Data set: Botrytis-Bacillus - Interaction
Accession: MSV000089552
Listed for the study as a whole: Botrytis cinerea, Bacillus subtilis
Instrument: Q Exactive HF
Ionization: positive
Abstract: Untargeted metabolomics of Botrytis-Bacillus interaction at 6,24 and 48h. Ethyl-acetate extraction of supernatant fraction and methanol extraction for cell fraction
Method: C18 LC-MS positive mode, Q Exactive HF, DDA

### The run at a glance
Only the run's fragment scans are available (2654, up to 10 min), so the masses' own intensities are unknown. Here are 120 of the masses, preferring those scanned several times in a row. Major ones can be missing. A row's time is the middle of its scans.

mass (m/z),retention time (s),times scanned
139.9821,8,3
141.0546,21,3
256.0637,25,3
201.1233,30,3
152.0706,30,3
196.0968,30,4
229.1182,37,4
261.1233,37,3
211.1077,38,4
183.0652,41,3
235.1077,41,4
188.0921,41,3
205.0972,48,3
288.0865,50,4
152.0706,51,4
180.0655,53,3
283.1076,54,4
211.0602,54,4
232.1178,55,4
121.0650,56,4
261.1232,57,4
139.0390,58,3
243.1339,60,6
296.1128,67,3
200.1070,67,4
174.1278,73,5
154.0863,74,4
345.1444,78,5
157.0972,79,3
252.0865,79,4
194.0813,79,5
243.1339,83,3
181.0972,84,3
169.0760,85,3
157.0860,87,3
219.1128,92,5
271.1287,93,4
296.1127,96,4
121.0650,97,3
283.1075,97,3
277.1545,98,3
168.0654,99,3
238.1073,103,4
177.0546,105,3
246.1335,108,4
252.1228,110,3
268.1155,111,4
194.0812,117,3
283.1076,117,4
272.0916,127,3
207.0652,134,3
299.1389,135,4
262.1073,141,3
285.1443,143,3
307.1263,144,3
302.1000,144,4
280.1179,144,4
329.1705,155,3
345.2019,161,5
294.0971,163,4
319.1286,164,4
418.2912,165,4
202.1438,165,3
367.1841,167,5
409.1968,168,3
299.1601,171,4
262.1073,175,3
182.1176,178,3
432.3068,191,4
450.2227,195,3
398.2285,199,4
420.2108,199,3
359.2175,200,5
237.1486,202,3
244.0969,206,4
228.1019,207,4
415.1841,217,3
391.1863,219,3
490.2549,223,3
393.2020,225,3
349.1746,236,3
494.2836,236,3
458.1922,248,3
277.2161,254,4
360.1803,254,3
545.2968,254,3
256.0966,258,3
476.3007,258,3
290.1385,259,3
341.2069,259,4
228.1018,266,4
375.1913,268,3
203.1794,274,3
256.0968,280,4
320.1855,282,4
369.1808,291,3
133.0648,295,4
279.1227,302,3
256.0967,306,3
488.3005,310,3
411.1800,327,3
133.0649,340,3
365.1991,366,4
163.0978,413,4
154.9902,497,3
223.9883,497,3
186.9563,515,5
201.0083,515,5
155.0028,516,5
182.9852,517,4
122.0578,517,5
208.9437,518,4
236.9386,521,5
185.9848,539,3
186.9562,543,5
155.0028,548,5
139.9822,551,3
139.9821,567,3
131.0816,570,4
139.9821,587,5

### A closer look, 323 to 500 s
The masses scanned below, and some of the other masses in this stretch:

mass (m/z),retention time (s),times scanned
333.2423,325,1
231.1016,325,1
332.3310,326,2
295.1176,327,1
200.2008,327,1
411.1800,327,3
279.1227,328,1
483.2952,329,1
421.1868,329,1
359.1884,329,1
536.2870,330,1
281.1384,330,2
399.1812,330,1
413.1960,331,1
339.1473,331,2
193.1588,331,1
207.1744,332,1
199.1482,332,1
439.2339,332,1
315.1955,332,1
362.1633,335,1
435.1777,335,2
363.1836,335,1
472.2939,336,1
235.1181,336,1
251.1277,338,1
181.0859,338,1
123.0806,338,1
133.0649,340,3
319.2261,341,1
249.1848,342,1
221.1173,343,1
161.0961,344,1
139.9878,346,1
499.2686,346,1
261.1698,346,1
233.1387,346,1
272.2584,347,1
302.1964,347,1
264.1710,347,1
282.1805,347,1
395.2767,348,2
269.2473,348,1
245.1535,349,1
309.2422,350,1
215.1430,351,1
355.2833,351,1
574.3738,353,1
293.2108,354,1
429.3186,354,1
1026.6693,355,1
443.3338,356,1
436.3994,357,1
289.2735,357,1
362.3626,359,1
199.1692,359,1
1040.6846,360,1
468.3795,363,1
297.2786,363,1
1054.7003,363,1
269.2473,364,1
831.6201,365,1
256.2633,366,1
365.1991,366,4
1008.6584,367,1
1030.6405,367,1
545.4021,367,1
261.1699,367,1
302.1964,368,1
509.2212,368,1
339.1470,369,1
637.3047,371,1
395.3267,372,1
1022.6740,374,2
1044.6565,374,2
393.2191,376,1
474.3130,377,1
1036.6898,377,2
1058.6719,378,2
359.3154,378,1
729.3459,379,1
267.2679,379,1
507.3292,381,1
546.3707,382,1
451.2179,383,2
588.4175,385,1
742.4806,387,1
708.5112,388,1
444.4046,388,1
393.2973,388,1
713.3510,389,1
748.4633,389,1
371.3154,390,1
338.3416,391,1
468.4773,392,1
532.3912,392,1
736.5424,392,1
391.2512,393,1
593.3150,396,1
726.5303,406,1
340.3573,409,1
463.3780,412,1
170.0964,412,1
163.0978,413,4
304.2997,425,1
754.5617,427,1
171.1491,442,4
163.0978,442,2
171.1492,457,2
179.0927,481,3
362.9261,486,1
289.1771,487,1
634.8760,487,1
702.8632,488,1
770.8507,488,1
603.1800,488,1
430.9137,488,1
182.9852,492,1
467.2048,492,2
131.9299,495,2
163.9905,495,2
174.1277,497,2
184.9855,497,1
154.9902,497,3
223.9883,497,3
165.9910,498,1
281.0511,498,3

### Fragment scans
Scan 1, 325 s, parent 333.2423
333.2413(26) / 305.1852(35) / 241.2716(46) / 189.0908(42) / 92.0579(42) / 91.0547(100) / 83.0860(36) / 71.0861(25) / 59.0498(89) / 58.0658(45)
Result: C21H33O3+; most likely C21H32O3 as [M+H]+. No structure assigned. Estimated probability 0.84.
Possible structures for C21H32O3 [M+H]+ (probability): 0.08 Camphosterol A, CC(C=CC(C)C1CCC2C3=CC(=O)OC3CCC21C)C(C)CO; 0.04 Fusariumin C, CCC(C)C(C)C=CC(C)C1CCC2=C(C(=O)O)C(=O)CCC21C; 0.88 other
Assigned peaks: 333.2413 C21H33O3+ precursor; 189.0908 C12H13O2+; 91.0547 C7H7+; 83.0860 C6H11+; 71.0861 C5H11+; 59.0498 C3H7O+

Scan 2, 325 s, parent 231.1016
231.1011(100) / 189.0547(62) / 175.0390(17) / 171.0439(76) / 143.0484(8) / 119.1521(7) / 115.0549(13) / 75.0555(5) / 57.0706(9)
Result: Ion formula C14H15O3+; adduct and structure open. Estimated probability 0.98.
Assigned peaks: 231.1011 C14H15O3+ precursor; 189.0547 C11H9O3+ loss of C3H6; 175.0390 C10H7O3+ loss of C4H8; 171.0439 C11H7O2+ loss of C3H8O; 143.0484 C10H7O+ loss of C4H8O2; 115.0549 C9H7+; 57.0706 C4H9+

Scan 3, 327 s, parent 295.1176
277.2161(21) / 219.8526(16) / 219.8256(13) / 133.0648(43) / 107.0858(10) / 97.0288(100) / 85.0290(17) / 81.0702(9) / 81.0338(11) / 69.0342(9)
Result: Ion formula C15H19O6+; adduct and structure open. Estimated probability 0.98.
Assigned peaks: 133.0648 C9H9O+; 107.0858 C8H11+; 97.0288 C5H5O2+; 85.0290 C4H5O2+; 81.0702 C6H9+; 81.0338 C5H5O+; 69.0342 C4H5O+

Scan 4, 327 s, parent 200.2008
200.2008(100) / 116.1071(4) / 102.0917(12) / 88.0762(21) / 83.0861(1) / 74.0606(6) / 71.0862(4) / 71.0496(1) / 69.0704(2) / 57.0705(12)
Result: Likely Dodecanamide, CCCCCCCCCCCC(N)=O or a close isomer (C12H25NO, [M+H]+). Estimated probability 0.76. Likely class: Fatty Acyls.
Assigned peaks: 200.2008 C12H26NO+ precursor; 116.1071 C6H14NO+ loss of C6H12; 102.0917 C5H12NO+ loss of C7H14; 88.0762 C4H10NO+; 83.0861 C6H11+; 74.0606 C3H8NO+; 71.0862 C5H11+; 71.0496 C4H7O+; 69.0704 C5H9+; 57.0705 C4H9+

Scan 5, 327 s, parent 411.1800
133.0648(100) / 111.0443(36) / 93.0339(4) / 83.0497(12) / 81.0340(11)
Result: C24H27O6+; most likely C24H26O6 as [M+H]+. No structure assigned. Estimated probability 0.76.
Possible structures for C24H26O6 [M+H]+ (probability): 0.49 CCc1ccc(C(=O)OC2COC3C(OC(=O)c4ccc(CC)cc4)COC23)cc1; 0.51 other
Assigned peaks: 133.0648 C9H9O+; 111.0443 C6H7O2+; 83.0497 C5H7O+; 81.0340 C5H5O+

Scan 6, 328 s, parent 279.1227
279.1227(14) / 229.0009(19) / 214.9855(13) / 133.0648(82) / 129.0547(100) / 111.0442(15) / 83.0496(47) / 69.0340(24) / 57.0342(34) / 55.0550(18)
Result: Ion formula C15H19O5+; adduct and structure open. Estimated probability 1.00.
Assigned peaks: 279.1227 C15H19O5+ precursor; 133.0648 C9H9O+; 129.0547 C6H9O3+; 111.0442 C6H7O2+; 83.0496 C5H7O+; 69.0340 C4H5O+; 57.0342 C3H5O+; 55.0550 C4H7+

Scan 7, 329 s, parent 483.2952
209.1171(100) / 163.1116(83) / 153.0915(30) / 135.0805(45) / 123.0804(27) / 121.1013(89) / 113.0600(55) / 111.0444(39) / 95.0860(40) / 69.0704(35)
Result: Ion formula C26H43O8+; adduct and structure open. Estimated probability 0.99.
Assigned peaks: 209.1171 C12H17O3+; 163.1116 C11H15O+; 153.0915 C9H13O2+; 135.0805 C9H11O+; 123.0804 C8H11O+; 121.1013 C9H13+; 113.0600 C6H9O2+; 111.0444 C6H7O2+; 95.0860 C7H11+; 69.0704 C5H9+

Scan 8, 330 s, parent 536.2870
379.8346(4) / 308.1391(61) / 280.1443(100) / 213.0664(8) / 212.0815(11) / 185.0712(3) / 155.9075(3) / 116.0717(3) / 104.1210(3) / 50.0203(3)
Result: Unassigned.

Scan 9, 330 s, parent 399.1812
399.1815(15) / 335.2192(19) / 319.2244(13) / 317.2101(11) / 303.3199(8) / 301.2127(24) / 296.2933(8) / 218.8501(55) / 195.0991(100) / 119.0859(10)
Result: Mass differences fit SO3 to 319.2244. Fragments with one fitting formula: 119.0859 C9H11+.

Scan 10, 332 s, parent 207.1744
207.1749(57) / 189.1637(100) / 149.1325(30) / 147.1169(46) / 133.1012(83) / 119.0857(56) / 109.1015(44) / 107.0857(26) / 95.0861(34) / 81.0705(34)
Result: Ion formula C14H23O+; adduct and structure open. Estimated probability 1.00.
Assigned peaks: 207.1749 C14H23O+ precursor; 189.1637 C14H21+ loss of H2O; 149.1325 C11H17+ loss of C3H6O; 147.1169 C11H15+ loss of C3H8O; 133.1012 C10H13+ loss of C4H10O; 119.0857 C9H11+ loss of C5H12O; 109.1015 C8H13+ loss of C6H10O; 107.0857 C8H11+; 95.0861 C7H11+; 81.0705 C6H9+

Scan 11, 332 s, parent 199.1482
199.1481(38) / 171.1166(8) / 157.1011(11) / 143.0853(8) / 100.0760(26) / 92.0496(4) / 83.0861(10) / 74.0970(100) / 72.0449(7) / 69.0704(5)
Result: Ion formula probably C15H19+. Much of the strong signal is not assigned to this ion.

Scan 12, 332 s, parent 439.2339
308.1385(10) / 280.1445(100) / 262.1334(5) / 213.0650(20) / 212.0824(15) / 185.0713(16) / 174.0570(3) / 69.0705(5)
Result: C24H31N4O4+; most likely C24H30N4O4 as [M+H]+. No structure assigned. Estimated probability 0.96. Likely class: Carboxylic acids and derivatives.
Assigned peaks: 280.1445 C17H18N3O+; 262.1334 C17H16N3+; 212.0824 C12H10N3O+; 185.0713 C11H9N2O+; 69.0705 C5H9+

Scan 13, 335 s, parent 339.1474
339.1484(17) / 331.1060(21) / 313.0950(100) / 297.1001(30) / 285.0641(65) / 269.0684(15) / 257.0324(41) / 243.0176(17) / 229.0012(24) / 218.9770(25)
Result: Mass differences fit C3H6 to 297.1001.

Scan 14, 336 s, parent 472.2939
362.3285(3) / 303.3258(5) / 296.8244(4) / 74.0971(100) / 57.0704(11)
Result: Fragments with one fitting formula: 74.0971 C4H12N+, 57.0704 C4H9+. Formula candidates: C21H46NO8S+, score 0.09.

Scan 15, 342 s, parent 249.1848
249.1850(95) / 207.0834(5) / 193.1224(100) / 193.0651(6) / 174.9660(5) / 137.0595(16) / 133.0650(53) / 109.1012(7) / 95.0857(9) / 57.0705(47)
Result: C16H25O2+; most likely C16H24O2 as [M+H]+. No structure assigned. Estimated probability 0.97.
Possible structures for C16H24O2 [M+H]+ (probability): 0.42 3',5'-Bis(tert-butyl)-4'-hydroxyacetophenone, CC(=O)c1cc(C(C)(C)C)c(O)c(C(C)(C)C)c1; 0.03 1-(3,5-dibutyl-4-hydroxyphenyl)ethanone, CCCCc1cc(C(C)=O)cc(CCCC)c1O; 0.55 other
Assigned peaks: 249.1850 C16H25O2+ precursor; 193.1224 C12H17O2+ loss of C4H8; 137.0595 C8H9O2+; 133.0650 C9H9O+; 109.1012 C8H13+; 95.0857 C7H11+; 57.0705 C4H9+

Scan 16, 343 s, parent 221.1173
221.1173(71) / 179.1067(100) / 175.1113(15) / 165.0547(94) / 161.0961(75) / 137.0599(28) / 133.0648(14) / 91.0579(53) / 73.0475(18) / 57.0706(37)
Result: Ion formula C13H17O3+; adduct and structure open. Estimated probability 1.00.
Assigned peaks: 221.1173 C13H17O3+ precursor; 179.1067 C11H15O2+ loss of C2H2O; 175.1113 C12H15O+ loss of CH2O2; 165.0547 C9H9O3+ loss of C4H8; 161.0961 C11H13O+ loss of C2H4O2; 137.0599 C8H9O2+ loss of C5H8O; 133.0648 C9H9O+ loss of C4H8O2; 57.0706 C4H9+

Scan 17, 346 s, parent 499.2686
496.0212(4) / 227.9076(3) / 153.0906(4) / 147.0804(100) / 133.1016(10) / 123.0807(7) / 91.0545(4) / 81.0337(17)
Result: C29H39O7+; most likely C29H38O7 as [M+H]+. No structure assigned. Estimated probability 0.76.
Assigned peaks: 153.0906 C9H13O2+; 147.0804 C10H11O+; 133.1016 C10H13+; 123.0807 C8H11O+; 91.0545 C7H7+; 81.0337 C5H5O+

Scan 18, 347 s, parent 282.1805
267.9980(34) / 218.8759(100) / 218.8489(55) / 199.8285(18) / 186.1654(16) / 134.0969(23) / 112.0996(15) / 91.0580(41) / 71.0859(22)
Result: Fragments with one fitting formula: 134.0969 C9H12N+, 71.0859 C5H11+.

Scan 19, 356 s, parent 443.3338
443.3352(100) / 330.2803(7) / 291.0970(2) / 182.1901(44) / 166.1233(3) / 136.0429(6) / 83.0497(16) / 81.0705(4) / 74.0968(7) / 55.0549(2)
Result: Ion formula probably C23H48NaO6+. Another ion of the same compound would help confirm this.

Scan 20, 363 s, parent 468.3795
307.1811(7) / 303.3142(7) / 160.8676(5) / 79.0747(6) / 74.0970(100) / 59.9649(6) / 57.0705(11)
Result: Fragments with one fitting formula: 74.0970 C4H12N+. Formula candidates: C26H50N3O4+, score 0.21.

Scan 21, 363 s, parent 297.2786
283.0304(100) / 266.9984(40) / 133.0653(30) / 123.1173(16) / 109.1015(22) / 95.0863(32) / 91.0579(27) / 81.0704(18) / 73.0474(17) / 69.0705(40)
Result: C19H37O2+; most likely C19H36O2 as [M+H]+. No structure assigned. Much of the strong signal is not assigned to this ion.

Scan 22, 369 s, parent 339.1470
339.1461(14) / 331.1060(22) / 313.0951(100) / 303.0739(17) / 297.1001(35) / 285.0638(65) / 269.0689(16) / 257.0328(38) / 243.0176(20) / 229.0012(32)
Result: Mass differences fit C3H6 to 297.1001.

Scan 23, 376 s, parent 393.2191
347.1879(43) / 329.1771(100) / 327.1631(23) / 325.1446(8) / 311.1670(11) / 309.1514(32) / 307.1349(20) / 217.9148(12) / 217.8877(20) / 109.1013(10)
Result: Fragments with one fitting formula: 109.1013 C8H13+.

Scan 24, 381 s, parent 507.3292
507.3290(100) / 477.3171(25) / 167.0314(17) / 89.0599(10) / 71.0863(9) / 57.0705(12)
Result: Ion formula probably C27H48NaO7+. This scan alone may not settle the call. Estimated probability 0.80.
Assigned peaks: 507.3290 C27H48NaO7+ precursor; 167.0314 C6H8NaO4+; 71.0863 C5H11+; 57.0705 C4H9+

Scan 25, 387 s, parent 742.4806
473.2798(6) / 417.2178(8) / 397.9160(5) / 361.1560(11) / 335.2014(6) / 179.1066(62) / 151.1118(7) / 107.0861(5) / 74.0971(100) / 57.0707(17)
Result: Fragments with one fitting formula: 151.1118 C10H15O+, 107.0861 C8H11+.

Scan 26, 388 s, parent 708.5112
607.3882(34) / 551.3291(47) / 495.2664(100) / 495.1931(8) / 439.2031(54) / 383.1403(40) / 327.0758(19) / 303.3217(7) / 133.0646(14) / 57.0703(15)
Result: Fragments with one fitting formula: 133.0646 C9H9O+, 57.0703 C4H9+.

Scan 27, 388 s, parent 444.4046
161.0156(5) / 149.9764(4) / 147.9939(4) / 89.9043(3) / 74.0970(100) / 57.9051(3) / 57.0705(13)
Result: Ion formula probably C26H54NO4+. Estimated probability 0.81. Likely class: Glycerolipids.
Possible structures for C26H53NO4 [M+H]+ (probability): 0.05 (1-hydroxy-3-octadecoxypropan-2-yl) N-butylcarbamate, CCCCCCCCCCCCCCCCCCOCC(CO)OC(=O)NCCCC; 0.95 other
Assigned peaks: 74.0970 C4H12N+; 57.0705 C4H9+

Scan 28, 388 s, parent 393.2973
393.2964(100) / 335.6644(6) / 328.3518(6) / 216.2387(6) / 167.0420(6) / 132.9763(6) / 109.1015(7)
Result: Ion formula C22H42NaO4+; adduct and structure open. This scan alone may not settle the call.

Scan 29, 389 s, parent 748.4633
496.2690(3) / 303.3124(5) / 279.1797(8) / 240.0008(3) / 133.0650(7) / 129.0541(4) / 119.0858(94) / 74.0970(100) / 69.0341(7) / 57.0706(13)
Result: Fragments with one fitting formula: 119.0858 C9H11+, 74.0970 C4H12N+, 69.0341 C4H5O+.

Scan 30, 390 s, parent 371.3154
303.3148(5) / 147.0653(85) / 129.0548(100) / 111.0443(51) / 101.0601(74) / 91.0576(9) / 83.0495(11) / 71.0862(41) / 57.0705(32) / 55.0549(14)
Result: C22H42O4, seen as [M+H]+. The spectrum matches Di(2-ethylhexyl) adipate, CCCCC(CC)COC(=O)CCCCC(=O)OCC(CC)CCCC (MSI level 2). Belongs to Fatty Acyls.
Assigned peaks: 147.0653 C6H11O4+; 129.0548 C6H9O3+; 111.0443 C6H7O2+; 101.0601 C5H9O2+; 83.0495 C5H7O+; 71.0862 C5H11+; 57.0705 C4H9+; 55.0549 C4H7+

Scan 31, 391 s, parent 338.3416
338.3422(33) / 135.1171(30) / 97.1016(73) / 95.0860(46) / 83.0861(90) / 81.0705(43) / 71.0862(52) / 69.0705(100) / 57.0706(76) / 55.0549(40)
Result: C22H44NO+; most likely C22H43NO as [M+H]+. No structure assigned. Estimated probability 0.93. Likely class: Fatty Acyls.
Assigned peaks: 338.3422 C22H44NO+ precursor; 135.1171 C10H15+; 97.1016 C7H13+; 95.0860 C7H11+; 83.0861 C6H11+; 81.0705 C6H9+; 71.0862 C5H11+; 69.0705 C5H9+; 57.0706 C4H9+; 55.0549 C4H7+

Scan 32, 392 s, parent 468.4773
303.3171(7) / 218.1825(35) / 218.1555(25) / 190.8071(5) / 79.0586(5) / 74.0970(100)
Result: Ion formula probably C30H62NO2+. Estimated probability 0.74.

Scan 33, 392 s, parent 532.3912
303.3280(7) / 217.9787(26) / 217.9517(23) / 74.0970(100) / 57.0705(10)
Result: Ion formula C32H55NO3P+; adduct and structure open. Estimated probability 0.90. Likely class: Benzene and substituted derivatives. This scan alone may not settle the call.
Assigned peaks: 57.0705 C4H9+

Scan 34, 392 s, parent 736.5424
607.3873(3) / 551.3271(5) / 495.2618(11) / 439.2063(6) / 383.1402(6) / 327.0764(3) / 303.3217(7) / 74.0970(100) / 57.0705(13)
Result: Ion formula probably C51H71NNaO+. This scan alone may not settle the call. Estimated probability 0.86.
Assigned peaks: 383.1402 C27H20NaO+; 74.0970 C4H12N+; 57.0705 C4H9+

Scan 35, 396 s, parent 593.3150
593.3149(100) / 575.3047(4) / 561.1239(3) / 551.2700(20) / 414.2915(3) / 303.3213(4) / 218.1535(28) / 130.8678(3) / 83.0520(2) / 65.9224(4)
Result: Mass differences fit H2O to 575.3047, C3H6 to 551.2700.

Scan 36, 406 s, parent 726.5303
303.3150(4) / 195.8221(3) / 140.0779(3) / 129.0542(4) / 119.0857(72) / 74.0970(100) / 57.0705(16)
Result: Formula candidates: C44H72NO7+, score 0.55. Top candidate: [M+H]+ of C44H71NO7. Assuming C44H72NO7+: assigned product ions: 129.0542 C6H9O3+, 119.0857 C9H11+, 74.0970 C4H12N+, 57.0705 C4H9+.

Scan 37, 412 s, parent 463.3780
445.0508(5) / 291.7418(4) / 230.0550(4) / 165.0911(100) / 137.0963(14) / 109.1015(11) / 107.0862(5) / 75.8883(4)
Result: C29H51O4+; most likely C29H50O4 as [M+H]+. No structure assigned. Estimated probability 0.75.
Possible structures for C29H50O4 [M+H]+ (probability): 0.48 Cc1c(C)c2c(c(C)c1O)CCC(C)(CCCC(C)CCCC(C)(O)CCCC(C)(C)O)O2; 0.04 Cc1c(C)c2c(c(C)c1O)CCC(C)(CCCC(C)CC(O)CC(C)CCCC(C)(C)O)O2; 0.48 other
Assigned peaks: 165.0911 C10H13O2+; 137.0963 C9H13O+; 109.1015 C8H13+; 107.0862 C8H11+

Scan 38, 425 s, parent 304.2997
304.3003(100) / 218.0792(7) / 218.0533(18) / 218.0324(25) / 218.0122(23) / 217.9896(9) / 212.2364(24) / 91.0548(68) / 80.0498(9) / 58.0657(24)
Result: Ion formula probably C21H38N+. This spectrum alone may not be enough to confirm it.

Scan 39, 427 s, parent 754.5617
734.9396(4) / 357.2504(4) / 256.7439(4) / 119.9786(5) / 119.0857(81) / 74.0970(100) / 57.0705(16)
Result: Formula candidates: C46H76NO7+, score 0.67. Top candidate: [M+H]+ of C46H75NO7. Assuming C46H76NO7+: assigned product ions: 119.0857 C9H11+, 74.0970 C4H12N+, 57.0705 C4H9+.

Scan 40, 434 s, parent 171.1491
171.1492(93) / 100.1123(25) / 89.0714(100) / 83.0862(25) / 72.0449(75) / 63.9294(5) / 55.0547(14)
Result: C9H19N2O+; most likely C9H18N2O as [M+H]+. No structure assigned. Estimated probability 0.89.
Possible structures for C9H18N2O [M+H]+ (probability): 0.28 3-Cyclohexyl-1,1-dimethylurea, CN(C)C(=O)NC1CCCCC1; 0.72 other
Assigned peaks: 171.1492 C9H19N2O+ precursor; 100.1123 C6H14N+ loss of C3H5NO; 89.0714 C3H9N2O+ loss of C6H10; 83.0862 C6H11+ loss of C3H8N2O; 72.0449 C3H6NO+ loss of C6H13N; 55.0547 C4H7+

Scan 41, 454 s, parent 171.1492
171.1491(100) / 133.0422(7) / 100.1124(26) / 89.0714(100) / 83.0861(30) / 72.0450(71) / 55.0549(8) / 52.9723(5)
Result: C9H19N2O+; most likely C9H18N2O as [M+H]+. No structure assigned. Estimated probability 0.89.
Possible structures for C9H18N2O [M+H]+ (probability): 0.28 3-Cyclohexyl-1,1-dimethylurea, CN(C)C(=O)NC1CCCCC1; 0.72 other
Assigned peaks: 171.1491 C9H19N2O+ precursor; 100.1124 C6H14N+ loss of C3H5NO; 89.0714 C3H9N2O+ loss of C6H10; 83.0861 C6H11+ loss of C3H8N2O; 72.0450 C3H6NO+ loss of C6H13N; 55.0549 C4H7+

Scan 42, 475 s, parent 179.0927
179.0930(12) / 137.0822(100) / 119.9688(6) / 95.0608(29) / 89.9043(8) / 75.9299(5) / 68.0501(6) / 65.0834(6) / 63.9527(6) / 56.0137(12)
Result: C8H11N4O+; most likely C8H10N4O as [M+H]+. No structure assigned. Estimated probability 0.88.
Assigned peaks: 179.0930 C8H11N4O+ precursor; 137.0822 C6H9N4+ loss of C2H2O; 95.0608 C5H7N2+ loss of C3H4N2O; 68.0501 C4H6N+; 56.0137 C2H2NO+

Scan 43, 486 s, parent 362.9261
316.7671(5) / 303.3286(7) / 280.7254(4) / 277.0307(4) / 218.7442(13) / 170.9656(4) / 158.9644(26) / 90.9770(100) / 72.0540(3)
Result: Reads as salt cluster ion. Estimated probability 0.65.

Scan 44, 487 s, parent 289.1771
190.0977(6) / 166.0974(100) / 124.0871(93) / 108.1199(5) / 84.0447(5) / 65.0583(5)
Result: C14H21N6O+; most likely C14H20N6O as [M+H]+. No structure assigned. Estimated probability 0.88.
Assigned peaks: 190.0977 C10H12N3O+ loss of C4H9N3; 166.0974 C8H12N3O+; 124.0871 C6H10N3+; 84.0447 C4H6NO+

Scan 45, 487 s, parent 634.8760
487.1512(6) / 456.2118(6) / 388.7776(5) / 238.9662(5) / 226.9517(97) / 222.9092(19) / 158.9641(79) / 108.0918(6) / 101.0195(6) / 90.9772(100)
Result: Reads as salt cluster ion. Estimated probability 0.80.

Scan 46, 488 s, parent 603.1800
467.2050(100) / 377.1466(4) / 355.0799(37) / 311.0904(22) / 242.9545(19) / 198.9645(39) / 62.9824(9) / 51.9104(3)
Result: Formula candidates: C22H36ClN2O15+, score 0.12.

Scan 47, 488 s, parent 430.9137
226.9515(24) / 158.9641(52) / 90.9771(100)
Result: Reads as salt cluster ion. Estimated probability 0.84.

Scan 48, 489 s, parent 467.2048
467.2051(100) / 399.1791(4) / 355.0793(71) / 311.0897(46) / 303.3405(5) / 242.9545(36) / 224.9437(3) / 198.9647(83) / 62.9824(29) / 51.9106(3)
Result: Formula candidates: C20H36O10P+, score 0.26.

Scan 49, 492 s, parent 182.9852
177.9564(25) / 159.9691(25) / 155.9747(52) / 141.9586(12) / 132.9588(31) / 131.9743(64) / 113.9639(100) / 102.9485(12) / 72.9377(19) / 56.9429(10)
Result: Reads as inorganic or metal-containing ion. Estimated probability 0.80.

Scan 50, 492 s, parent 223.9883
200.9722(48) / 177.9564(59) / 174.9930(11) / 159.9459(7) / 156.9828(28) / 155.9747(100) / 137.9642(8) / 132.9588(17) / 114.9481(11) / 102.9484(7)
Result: Reads as inorganic or metal-containing ion. Estimated probability 0.80.

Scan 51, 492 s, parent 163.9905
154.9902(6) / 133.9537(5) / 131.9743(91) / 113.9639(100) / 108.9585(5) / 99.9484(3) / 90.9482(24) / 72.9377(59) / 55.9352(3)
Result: Reads as inorganic or metal-containing ion. Estimated probability 0.80.

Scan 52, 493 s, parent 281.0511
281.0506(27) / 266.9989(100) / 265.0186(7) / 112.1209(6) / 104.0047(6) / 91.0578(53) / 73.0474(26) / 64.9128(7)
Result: Reads as siloxane background ion. Estimated probability 0.95.

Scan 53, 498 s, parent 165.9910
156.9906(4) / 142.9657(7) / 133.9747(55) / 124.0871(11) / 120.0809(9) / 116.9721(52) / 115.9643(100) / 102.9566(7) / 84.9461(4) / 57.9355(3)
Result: Reads as inorganic or metal-containing ion. Estimated probability 0.80.

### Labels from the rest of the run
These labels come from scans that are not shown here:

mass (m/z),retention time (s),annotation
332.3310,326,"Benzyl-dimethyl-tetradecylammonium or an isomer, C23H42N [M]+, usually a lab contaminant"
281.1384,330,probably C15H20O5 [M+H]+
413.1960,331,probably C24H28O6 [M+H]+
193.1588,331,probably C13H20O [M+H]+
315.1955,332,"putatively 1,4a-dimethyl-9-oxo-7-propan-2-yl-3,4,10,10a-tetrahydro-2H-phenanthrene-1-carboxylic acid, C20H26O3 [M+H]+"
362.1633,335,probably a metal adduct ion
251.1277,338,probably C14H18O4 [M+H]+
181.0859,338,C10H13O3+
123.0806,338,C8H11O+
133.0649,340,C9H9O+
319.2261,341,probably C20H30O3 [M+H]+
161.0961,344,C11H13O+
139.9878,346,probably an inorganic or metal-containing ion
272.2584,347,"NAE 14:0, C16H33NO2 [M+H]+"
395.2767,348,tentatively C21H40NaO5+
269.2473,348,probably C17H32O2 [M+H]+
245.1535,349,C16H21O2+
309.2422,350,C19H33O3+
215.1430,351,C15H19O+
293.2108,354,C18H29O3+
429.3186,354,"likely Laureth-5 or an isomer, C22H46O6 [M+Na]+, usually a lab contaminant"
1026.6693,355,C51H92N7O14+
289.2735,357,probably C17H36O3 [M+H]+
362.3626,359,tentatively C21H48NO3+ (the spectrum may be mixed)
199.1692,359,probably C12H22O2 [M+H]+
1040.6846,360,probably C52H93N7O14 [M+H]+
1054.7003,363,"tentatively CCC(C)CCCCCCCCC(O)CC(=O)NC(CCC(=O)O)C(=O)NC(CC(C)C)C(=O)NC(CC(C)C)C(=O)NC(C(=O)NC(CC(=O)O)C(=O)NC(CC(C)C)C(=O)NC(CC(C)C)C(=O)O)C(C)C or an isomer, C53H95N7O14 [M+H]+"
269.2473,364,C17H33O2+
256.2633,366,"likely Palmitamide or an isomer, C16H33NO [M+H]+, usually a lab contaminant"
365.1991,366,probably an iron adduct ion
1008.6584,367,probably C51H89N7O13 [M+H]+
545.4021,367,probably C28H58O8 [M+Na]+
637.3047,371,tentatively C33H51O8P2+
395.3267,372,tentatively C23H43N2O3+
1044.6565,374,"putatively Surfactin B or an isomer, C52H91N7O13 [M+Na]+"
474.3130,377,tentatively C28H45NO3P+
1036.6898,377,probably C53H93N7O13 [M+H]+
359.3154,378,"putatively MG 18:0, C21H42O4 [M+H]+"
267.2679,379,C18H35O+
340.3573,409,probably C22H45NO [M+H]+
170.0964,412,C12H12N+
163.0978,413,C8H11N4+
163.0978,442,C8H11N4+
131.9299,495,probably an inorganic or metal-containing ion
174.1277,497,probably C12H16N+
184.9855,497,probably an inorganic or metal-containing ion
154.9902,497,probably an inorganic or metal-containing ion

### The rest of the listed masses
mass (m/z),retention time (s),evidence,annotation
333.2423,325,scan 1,probably C21H32O3 [M+H]+
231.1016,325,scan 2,C14H15O3+
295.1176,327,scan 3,C15H19O6+
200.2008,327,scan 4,"likely Dodecanamide or an isomer, C12H25NO [M+H]+, usually a lab contaminant"
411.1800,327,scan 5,probably C24H26O6 [M+H]+
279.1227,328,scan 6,C15H19O5+
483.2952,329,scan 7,C26H43O8+
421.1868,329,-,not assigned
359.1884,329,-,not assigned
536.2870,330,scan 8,not assigned
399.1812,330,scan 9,not assigned
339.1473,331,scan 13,not assigned
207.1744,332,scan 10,C14H23O+
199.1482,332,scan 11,tentatively C15H19+ (the spectrum may be mixed)
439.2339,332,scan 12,probably C24H30N4O4 [M+H]+
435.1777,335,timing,probably [M+Na]+ of the molecule that gives 413.1960 (C24H28O6)
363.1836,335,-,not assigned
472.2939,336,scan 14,not assigned
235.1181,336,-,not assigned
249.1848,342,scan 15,probably C16H24O2 [M+H]+
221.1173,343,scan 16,C13H17O3+
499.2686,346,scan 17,probably C29H38O7 [M+H]+
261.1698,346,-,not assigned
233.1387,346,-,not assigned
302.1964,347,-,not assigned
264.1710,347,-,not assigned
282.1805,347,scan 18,not assigned
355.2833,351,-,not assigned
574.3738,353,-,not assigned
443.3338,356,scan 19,tentatively C23H48NaO6+
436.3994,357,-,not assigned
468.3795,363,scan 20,not assigned
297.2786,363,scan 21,probably C19H36O2 [M+H]+ (the spectrum may be mixed)
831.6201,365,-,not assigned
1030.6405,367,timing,probably [M+Na]+ of the molecule that gives 1008.6584 (C51H89N7O13)
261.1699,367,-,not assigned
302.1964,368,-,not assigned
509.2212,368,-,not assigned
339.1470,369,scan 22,not assigned
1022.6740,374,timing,probably [M+H]+ of the molecule that gives 1044.6565 (putatively Surfactin B or an isomer)
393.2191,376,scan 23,not assigned
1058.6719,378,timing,probably [M+Na]+ of the molecule that gives 1036.6898 (C53H93N7O13)
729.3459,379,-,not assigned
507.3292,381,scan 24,tentatively C27H48NaO7+
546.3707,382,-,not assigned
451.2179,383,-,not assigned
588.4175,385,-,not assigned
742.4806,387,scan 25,not assigned
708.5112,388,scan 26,not assigned
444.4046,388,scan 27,tentatively C26H54NO4+
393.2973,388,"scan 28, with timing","probably [M+Na]+ of the molecule that gives 371.3154 (putatively Di(2-ethylhexyl) adipate), usually a lab contaminant"
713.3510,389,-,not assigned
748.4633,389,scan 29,not assigned
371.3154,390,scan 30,"putatively Di(2-ethylhexyl) adipate, C22H42O4 [M+H]+, usually a lab contaminant"
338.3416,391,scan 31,probably C22H43NO [M+H]+
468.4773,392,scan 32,tentatively C30H62NO2+
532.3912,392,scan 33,probably C32H55NO3P+
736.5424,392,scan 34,tentatively C51H71NNaO+
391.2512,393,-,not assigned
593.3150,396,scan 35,not assigned
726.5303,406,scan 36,not assigned
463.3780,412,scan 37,probably C29H50O4 [M+H]+
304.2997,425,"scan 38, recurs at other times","tentatively C21H38N+ (perhaps background, or a peak's tail)"
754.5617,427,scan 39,not assigned
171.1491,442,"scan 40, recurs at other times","probably C9H18N2O [M+H]+ (perhaps background, or a peak's tail)"
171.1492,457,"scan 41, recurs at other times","probably C9H18N2O [M+H]+ (perhaps background, or a peak's tail)"
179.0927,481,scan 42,probably C8H10N4O [M+H]+
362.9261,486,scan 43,probably a salt cluster ion
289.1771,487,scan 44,probably C14H20N6O [M+H]+
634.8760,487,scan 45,probably a salt cluster ion
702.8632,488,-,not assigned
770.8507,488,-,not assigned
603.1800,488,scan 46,not assigned
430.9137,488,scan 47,probably a salt cluster ion
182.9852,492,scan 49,probably an inorganic or metal-containing ion
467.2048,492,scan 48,not assigned
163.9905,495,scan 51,probably an inorganic or metal-containing ion
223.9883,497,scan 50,probably an inorganic or metal-containing ion
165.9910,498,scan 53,probably an inorganic or metal-containing ion
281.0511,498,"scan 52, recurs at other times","probably a siloxane background ion (perhaps background, or a peak's tail)"

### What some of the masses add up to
- At 331 s, 2 masses probably come from one molecule, C24H28O6: 413.1960 [M+H]+ and 435.1777 [M+Na]+.
- At 367 s, 2 masses probably come from one molecule, C51H89N7O13: 1008.6584 [M+H]+ and 1030.6405 [M+Na]+.
- At 374 s, 2 masses probably come from one molecule, putatively Surfactin B or an isomer (C52H91N7O13): 1044.6565 [M+Na]+ and 1022.6740 [M+H]+.
- At 377 s, 2 masses probably come from one molecule, C53H93N7O13: 1036.6898 [M+H]+ and 1058.6719 [M+Na]+.
- At 390 s, 2 masses probably come from one molecule, putatively Di(2-ethylhexyl) adipate (C22H42O4), usually a lab contaminant: 371.3154 [M+H]+ and 393.2973 [M+Na]+.